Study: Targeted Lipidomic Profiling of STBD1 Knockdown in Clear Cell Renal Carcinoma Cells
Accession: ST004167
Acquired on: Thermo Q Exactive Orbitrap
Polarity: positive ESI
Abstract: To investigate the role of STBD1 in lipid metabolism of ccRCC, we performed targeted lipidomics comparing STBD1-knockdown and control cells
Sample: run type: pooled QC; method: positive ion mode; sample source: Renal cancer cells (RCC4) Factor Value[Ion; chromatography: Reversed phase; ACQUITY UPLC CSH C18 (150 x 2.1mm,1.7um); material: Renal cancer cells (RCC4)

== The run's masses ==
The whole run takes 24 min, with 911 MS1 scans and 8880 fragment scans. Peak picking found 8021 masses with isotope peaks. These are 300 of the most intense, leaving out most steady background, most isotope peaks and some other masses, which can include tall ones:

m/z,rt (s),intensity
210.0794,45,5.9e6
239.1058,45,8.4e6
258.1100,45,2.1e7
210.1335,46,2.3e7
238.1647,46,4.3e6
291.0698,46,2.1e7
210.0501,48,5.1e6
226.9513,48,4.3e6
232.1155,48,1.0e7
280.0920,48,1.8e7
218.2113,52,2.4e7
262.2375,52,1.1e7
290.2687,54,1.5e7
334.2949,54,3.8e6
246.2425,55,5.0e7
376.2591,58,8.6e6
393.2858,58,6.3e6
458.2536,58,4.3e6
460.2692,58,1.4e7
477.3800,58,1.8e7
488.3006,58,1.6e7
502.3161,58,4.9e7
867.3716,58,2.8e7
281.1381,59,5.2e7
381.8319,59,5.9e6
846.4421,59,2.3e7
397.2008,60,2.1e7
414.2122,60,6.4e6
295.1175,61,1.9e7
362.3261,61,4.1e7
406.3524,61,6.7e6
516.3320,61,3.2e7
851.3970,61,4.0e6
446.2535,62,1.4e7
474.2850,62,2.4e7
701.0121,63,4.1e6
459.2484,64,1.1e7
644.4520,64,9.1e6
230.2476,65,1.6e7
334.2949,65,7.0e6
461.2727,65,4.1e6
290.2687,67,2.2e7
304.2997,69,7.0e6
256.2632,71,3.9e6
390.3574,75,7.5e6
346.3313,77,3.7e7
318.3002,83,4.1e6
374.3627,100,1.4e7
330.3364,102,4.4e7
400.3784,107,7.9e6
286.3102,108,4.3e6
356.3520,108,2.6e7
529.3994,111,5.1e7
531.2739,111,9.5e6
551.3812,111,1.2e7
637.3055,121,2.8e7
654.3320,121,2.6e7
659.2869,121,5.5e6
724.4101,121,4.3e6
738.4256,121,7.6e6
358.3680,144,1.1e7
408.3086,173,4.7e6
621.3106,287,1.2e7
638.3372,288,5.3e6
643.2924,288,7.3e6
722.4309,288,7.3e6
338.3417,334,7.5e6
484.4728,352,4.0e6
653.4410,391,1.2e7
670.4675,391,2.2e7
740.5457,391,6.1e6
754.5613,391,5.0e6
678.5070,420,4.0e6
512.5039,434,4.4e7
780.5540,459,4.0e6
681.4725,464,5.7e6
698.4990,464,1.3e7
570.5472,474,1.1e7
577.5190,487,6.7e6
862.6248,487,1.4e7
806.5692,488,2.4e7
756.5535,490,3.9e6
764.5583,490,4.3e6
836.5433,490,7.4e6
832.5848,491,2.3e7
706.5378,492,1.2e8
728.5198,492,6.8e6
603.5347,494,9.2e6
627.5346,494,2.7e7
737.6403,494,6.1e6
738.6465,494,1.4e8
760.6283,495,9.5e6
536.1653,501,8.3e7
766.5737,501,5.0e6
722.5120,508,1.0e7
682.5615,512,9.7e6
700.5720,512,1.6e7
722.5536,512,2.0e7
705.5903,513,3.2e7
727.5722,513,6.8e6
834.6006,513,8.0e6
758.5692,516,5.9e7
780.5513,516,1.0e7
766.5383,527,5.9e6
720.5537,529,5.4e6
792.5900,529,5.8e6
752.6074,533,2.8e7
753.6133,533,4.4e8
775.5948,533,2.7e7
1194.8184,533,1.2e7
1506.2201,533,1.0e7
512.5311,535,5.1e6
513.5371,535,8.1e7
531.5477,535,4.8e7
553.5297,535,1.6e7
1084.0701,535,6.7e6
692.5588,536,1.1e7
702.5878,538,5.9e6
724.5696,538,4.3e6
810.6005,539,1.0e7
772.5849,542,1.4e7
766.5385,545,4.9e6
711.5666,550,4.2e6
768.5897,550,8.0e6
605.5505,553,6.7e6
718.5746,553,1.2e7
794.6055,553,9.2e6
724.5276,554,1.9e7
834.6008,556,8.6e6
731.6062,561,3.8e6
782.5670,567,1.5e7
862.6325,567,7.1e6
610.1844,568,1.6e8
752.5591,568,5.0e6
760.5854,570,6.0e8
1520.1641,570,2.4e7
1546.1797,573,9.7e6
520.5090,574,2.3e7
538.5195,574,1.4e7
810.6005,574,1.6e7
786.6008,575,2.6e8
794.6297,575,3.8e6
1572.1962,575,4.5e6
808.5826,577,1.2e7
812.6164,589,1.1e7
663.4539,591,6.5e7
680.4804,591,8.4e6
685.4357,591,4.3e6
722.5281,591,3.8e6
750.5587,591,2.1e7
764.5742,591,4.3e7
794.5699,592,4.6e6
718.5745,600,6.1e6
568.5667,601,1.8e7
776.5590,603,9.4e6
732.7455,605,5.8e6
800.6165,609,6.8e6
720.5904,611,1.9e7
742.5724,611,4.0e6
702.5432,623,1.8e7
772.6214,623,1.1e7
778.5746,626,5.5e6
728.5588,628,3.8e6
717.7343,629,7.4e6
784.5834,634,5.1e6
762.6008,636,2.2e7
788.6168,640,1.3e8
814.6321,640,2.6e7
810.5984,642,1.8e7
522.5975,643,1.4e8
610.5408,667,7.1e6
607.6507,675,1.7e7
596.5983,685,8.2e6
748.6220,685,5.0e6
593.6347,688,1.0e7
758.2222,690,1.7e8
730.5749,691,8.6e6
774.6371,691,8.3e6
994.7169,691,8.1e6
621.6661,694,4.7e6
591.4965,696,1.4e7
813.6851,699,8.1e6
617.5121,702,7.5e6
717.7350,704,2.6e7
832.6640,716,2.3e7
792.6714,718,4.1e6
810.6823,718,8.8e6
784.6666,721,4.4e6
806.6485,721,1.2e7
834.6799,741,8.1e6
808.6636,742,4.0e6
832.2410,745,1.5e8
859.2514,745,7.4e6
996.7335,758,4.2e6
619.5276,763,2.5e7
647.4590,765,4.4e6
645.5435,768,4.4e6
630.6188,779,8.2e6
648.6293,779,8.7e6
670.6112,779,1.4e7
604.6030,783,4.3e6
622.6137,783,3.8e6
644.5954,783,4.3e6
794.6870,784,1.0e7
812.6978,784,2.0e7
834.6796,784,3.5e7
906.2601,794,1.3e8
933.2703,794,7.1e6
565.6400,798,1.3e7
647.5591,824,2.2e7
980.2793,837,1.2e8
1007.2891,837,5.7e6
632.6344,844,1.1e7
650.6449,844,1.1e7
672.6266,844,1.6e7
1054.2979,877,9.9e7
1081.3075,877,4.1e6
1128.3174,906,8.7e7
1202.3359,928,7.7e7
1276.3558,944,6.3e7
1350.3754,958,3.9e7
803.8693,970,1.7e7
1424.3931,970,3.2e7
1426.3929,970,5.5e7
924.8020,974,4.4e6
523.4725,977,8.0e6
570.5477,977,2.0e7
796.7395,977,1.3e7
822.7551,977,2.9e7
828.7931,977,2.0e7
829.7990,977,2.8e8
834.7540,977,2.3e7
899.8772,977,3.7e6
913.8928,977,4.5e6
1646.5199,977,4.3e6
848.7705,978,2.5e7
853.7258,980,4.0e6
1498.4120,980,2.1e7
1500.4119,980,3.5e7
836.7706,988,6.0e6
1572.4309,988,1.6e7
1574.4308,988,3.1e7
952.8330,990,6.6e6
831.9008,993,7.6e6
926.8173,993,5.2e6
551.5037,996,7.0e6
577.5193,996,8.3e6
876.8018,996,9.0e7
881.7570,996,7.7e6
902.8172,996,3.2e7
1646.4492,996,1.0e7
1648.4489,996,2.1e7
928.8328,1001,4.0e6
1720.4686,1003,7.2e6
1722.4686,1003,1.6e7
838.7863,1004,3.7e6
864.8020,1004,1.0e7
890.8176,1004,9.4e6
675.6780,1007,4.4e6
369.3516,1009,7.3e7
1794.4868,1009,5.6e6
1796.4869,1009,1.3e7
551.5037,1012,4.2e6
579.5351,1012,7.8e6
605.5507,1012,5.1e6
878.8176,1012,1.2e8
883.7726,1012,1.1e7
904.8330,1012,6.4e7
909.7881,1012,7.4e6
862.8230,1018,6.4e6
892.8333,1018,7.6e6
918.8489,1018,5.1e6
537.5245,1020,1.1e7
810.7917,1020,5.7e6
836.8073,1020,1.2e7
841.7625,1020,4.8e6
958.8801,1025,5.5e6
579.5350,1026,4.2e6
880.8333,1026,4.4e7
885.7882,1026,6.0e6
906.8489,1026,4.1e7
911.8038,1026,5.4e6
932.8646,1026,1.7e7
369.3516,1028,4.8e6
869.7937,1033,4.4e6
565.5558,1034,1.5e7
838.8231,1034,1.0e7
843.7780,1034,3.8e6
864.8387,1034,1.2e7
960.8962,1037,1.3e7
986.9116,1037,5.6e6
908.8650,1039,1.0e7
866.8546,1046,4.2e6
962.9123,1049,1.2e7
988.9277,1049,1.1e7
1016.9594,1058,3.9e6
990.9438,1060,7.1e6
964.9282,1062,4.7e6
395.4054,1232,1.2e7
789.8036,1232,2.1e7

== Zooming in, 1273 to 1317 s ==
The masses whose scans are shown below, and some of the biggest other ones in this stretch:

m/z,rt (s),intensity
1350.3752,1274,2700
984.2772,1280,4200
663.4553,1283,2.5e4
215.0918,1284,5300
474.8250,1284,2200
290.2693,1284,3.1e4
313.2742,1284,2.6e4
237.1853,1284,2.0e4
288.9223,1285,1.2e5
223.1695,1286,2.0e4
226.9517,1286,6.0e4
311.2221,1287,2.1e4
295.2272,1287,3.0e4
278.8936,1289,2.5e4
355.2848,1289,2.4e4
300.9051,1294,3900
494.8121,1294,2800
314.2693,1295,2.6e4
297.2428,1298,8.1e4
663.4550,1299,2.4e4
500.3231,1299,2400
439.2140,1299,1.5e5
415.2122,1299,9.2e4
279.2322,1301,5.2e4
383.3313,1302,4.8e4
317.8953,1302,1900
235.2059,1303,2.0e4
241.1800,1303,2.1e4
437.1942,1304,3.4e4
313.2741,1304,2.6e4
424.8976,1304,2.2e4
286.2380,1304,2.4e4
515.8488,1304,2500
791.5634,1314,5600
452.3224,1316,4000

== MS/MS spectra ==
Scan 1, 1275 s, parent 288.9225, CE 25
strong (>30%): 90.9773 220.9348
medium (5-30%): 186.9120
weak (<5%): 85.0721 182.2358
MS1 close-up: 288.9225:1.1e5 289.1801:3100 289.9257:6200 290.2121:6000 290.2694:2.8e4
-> Reads as inorganic or metal-containing ion. Estimated probability 0.65.

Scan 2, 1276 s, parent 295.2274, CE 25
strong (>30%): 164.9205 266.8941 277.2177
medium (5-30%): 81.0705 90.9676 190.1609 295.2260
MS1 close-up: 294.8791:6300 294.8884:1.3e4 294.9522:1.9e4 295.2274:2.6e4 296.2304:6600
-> Best ion formula, uncertain: C18H31O3+. This scan alone may not settle the call. Some main peaks are unassigned, so the spectrum may be mixed. The spectrum may be mixed.

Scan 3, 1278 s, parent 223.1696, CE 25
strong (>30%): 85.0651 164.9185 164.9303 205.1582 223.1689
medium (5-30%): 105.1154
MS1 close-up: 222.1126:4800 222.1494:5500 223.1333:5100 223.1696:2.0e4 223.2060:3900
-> Best ion formula, uncertain: C14H23O2+. This scan alone may not settle the call. The spectrum may be mixed.

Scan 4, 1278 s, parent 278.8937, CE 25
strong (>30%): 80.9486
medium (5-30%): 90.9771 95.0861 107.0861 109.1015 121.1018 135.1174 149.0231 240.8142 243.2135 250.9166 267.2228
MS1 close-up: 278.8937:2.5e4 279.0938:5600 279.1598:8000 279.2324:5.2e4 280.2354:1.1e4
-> Unknown. The spectrum may be mixed.

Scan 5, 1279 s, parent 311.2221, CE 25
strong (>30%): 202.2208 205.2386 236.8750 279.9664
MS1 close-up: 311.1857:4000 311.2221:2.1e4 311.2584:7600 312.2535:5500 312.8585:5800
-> Best ion formula, uncertain: C18H31O4+. This scan alone may not settle the call. Some main peaks are unassigned, so the spectrum may be mixed.

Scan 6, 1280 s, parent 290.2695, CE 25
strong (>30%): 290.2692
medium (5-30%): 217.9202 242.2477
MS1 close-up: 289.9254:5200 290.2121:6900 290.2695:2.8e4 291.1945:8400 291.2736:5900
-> Best ion formula, uncertain: C16H36NO3+. This scan alone may not settle the call.

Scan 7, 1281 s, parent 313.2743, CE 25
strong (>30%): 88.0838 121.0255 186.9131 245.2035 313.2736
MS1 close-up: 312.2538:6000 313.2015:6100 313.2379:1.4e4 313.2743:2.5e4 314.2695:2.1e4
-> Best ion formula, uncertain: C19H37O3+. This scan alone may not settle the call. Some main peaks are unassigned, so the spectrum may be mixed. The spectrum may be mixed.

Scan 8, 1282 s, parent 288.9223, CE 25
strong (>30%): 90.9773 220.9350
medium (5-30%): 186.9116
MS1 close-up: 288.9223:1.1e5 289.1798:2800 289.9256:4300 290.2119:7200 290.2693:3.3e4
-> Reads as inorganic or metal-containing ion. This scan alone may not settle the call. Estimated probability 0.78.

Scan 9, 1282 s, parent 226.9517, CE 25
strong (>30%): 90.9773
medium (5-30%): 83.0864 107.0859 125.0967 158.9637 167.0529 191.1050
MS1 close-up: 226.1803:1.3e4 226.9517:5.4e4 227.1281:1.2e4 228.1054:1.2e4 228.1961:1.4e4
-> Reads as salt cluster ion. Estimated probability 0.97.

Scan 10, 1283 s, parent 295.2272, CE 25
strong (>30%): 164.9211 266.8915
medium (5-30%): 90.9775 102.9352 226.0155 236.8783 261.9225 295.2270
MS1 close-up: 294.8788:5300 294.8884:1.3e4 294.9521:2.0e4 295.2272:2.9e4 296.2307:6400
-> Best ion formula, uncertain: C18H31O3+. The call may need more than this one scan. Some main peaks are unassigned, so the spectrum may be mixed. The spectrum may be mixed.

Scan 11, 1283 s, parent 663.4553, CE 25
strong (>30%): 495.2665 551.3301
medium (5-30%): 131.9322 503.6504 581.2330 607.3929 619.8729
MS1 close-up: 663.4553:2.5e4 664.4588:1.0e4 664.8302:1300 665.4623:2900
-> Likely Tris(2,4-di-tert-butylphenyl)phosphate, CC(C)(C)c1ccc(OP(=O)(Oc2ccc(C(C)(C)C)cc2C(C)(C)C)Oc2ccc(C(C)(C)C)cc2C(C)(C)C)c(C(C)(C)C)c1 (C42H63O4P, [M+H]+).

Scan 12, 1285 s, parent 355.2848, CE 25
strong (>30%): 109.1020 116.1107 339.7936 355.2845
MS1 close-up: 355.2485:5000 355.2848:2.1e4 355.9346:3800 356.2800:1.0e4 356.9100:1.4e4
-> Best ion formula, uncertain: C21H39O4+.

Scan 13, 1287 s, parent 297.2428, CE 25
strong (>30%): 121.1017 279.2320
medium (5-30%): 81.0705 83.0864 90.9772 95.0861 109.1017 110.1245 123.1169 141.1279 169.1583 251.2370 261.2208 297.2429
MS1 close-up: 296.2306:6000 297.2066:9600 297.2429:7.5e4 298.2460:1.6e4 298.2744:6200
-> The ion is C18H33O3+.

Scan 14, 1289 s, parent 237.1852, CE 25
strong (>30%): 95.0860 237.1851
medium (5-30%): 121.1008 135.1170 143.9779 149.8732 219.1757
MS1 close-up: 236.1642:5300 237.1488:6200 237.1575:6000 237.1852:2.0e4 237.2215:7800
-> The ion is C15H25O2+. Estimated probability 0.99.
Fragment ions:
95.0860 C7H11+
121.1008 C9H13+
135.1170 C10H15+
219.1757 C15H23O+ (H2O lost)
237.1851 C15H25O2+ (precursor)

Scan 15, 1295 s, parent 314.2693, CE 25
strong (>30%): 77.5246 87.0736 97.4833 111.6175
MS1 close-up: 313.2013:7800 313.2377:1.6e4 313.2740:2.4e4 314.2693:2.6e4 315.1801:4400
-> The ion is C18H36NO3+. Another ion of the same compound would help confirm this. Some main peaks are unassigned, so the spectrum may be mixed.

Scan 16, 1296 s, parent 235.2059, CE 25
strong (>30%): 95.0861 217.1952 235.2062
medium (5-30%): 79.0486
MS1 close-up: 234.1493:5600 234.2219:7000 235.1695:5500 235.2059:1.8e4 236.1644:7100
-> The ion is C16H27O+. Estimated probability 0.97.
Fragment ions:
95.0861 C7H11+
217.1952 C16H25+ (H2O lost)
235.2062 C16H27O+ (precursor)
Ranked candidates for C16H26O [M+H]+:
C=C1C2CC(CC2C2CCCC(O)C2)C1(C)C, p=0.28
10-tert-butyltetracyclo[6.2.1.13,6.02,7]dodecan-4-ol, CC(C)(C)C1CC2CC1C1C3CC(CC3O)C21, p=0.16
2-butyl-4-prop-2-enyl-1-oxaspiro[4.5]dec-3-ene, C=CCC1=CC(CCCC)OC12CCCCC2, p=0.07
something else, p=0.49

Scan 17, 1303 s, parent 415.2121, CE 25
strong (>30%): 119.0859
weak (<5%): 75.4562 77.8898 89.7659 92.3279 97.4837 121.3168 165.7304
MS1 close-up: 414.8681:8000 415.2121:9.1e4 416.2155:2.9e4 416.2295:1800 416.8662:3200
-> Best ion formula, uncertain: C24H31O6+. This scan alone may not settle the call. Estimated probability 0.90.
Fragment ions:
119.0859 C9H11+
Ranked candidates:
Schizandrin, COc1cc2c(c(OC)c1OC)-c1c(cc(OC)c(OC)c1OC)CC(C)(O)C(C)C2 as [M+H-H2O]+, p=0.28
Dimethyldibenzylidene sorbitol, Cc1ccc(C2OC3COC(c4ccc(C)c(C)c4)OC3C(C(O)CO)O2)cc1C as [M+H]+, p=0.05
something else, p=0.67

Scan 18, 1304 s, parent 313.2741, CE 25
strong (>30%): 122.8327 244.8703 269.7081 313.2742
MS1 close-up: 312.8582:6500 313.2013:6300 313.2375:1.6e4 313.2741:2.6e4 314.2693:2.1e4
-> Best ion formula, uncertain: C19H37O3+. This scan alone may not settle the call. Some main peaks are unassigned, so the spectrum may be mixed. The spectrum may be mixed.

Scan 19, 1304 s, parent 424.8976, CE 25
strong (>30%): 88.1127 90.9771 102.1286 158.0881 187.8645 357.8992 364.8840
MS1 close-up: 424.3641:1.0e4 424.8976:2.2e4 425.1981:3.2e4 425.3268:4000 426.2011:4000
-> Reads as inorganic or metal-containing ion. This scan alone may not settle the call. Estimated probability 0.78. The spectrum may be mixed.

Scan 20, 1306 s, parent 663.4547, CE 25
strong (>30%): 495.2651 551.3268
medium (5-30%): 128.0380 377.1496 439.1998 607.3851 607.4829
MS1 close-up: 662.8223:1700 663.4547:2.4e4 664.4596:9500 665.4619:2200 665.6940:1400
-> The ion is C42H64O4P+. This scan alone may not settle the call.

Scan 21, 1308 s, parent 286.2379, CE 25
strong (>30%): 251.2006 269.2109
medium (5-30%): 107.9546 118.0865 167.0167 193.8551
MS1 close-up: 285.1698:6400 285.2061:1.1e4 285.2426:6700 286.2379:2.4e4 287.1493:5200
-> The ion is C16H32NO3+.

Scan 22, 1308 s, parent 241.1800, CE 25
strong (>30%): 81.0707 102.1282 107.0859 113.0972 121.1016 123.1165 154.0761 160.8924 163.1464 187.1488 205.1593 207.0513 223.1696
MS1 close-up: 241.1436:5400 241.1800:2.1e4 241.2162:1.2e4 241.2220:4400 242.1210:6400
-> The ion is C14H25O3+. Estimated probability 0.96.
Fragment ions:
81.0707 C6H9+
107.0859 C8H11+
113.0972 C7H13O+
121.1016 C9H13+
123.1165 C9H15+
187.1488 C14H19+ (3 H2O lost)
205.1593 C14H21O+ (2 H2O lost)
223.1696 C14H23O2+ (H2O lost)

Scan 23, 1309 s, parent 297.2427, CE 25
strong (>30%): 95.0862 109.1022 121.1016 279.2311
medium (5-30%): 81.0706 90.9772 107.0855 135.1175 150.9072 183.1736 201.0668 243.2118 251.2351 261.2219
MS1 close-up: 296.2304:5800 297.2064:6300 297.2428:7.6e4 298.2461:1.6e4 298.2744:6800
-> The ion is C18H33O3+. Estimated probability 1.00.
Fragment ions:
81.0706 C6H9+
95.0862 C7H11+
107.0855 C8H11+
109.1022 C8H13+
121.1016 C9H13+
135.1175 C10H15+
243.2118 C18H27+ (3 H2O lost)
261.2219 C18H29O+ (2 H2O lost)

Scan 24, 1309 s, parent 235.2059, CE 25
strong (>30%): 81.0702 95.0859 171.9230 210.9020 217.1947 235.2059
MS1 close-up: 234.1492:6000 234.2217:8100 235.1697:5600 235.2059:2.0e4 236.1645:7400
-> Best ion formula, uncertain: C16H27O+.

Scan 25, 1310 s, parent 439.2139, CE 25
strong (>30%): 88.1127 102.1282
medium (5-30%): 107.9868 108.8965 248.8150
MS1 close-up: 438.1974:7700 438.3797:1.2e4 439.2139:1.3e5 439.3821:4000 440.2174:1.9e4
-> By mass alone: 102.1282 C6H16N+, 88.1127 C5H14N+.

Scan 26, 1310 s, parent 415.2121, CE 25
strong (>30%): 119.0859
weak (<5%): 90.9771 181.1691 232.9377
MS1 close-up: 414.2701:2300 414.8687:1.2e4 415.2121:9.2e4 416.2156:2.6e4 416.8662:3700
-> Best ion formula, uncertain: C24H31O6+. Estimated probability 0.77.
Fragment ions:
119.0859 C9H11+

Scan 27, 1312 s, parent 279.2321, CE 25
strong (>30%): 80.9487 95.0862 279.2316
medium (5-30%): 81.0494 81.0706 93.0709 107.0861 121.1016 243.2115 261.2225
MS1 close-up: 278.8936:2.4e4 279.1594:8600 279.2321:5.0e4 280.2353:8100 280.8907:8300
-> The ion is C18H31O2+. This scan alone may not settle the call. Estimated probability 0.98. The spectrum may be mixed.
Fragment ions:
81.0706 C6H9+
93.0709 C7H9+
95.0862 C7H11+
107.0861 C8H11+
121.1016 C9H13+
243.2115 C18H27+ (2 H2O lost)
261.2225 C18H29O+ (H2O lost)
279.2316 C18H31O2+ (precursor)

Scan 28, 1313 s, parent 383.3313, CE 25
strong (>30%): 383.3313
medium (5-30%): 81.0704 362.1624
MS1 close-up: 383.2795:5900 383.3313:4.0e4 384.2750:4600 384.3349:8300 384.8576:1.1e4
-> Best ion formula, uncertain: C27H43O+. This scan alone may not settle the call. Estimated probability 0.70.
Fragment ions:
81.0704 C6H9+
383.3313 C27H43O+ (precursor)
Ranked candidates for C27H42O [M+H]+:
3,5-cholestadien-7-one, CC(C)CCCC(C)C1CCC2C3C(=O)C=C4C=CCCC4(C)C3CCC12C, p=0.22
something else, p=0.78

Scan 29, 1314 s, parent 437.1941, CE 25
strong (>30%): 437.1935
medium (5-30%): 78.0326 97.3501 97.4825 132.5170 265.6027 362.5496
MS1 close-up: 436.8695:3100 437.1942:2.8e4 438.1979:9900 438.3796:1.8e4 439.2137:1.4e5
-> Best ion formula, uncertain: C24H30NaO6+. Another ion of the same compound would help confirm this.

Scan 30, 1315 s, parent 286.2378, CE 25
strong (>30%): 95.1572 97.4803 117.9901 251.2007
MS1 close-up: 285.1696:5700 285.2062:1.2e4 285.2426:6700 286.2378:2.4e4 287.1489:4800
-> The ion is C16H32NO3+. This scan alone may not settle the call.

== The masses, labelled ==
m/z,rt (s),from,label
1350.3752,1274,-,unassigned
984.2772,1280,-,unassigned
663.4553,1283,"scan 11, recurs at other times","likely Tris(2,4-di-tert-butylphenyl)phosphate, C42H63O4P [M+H]+, usually a lab contaminant (perhaps background, or a peak's tail)"
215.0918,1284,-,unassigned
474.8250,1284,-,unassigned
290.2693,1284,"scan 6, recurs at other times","tentatively C16H36NO3+ (perhaps background, or a peak's tail)"
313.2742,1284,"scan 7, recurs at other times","tentatively C19H37O3+ (the spectrum may be mixed) (perhaps background, or a peak's tail)"
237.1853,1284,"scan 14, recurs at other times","C15H25O2+ (perhaps background, or a peak's tail)"
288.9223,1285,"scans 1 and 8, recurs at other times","probably an inorganic or metal-containing ion (perhaps background, or a peak's tail)"
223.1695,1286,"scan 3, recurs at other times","tentatively C14H23O2+ (the spectrum may be mixed) (perhaps background, or a peak's tail)"
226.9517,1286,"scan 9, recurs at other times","probably a salt cluster ion (perhaps background, or a peak's tail)"
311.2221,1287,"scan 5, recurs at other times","tentatively C18H31O4+ (the spectrum may be mixed) (perhaps background, or a peak's tail)"
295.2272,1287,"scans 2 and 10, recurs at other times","tentatively C18H31O3+ (the spectrum may be mixed) (perhaps background, or a peak's tail)"
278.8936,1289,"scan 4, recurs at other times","unassigned (perhaps background, or a peak's tail)"
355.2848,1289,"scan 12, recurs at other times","tentatively C21H39O4+ (perhaps background, or a peak's tail)"
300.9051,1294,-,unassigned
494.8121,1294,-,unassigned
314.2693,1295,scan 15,probably C18H36NO3+ (the spectrum may be mixed)
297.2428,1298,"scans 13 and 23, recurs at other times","probably C18H33O3+ (perhaps background, or a peak's tail)"
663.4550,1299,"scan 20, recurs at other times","probably C42H64O4P+ (perhaps background, or a peak's tail)"
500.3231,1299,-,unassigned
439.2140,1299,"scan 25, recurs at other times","unassigned (perhaps background, or a peak's tail)"
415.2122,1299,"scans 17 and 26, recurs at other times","tentatively C24H31O6+ (perhaps background, or a peak's tail)"
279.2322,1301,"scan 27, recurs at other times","probably C18H31O2+ (the spectrum may be mixed) (perhaps background, or a peak's tail)"
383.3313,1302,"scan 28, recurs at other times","tentatively C27H43O+ (perhaps background, or a peak's tail)"
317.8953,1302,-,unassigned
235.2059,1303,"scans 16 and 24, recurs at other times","C16H27O+ (perhaps background, or a peak's tail)"
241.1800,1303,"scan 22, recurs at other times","C14H25O3+ (perhaps background, or a peak's tail)"
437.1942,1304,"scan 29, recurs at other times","tentatively C24H30NaO6+ (perhaps background, or a peak's tail)"
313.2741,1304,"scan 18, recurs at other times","tentatively C19H37O3+ (the spectrum may be mixed) (perhaps background, or a peak's tail)"
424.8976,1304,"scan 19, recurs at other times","probably an inorganic or metal-containing ion (perhaps background, or a peak's tail)"
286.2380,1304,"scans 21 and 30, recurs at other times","probably C16H32NO3+ (perhaps background, or a peak's tail)"
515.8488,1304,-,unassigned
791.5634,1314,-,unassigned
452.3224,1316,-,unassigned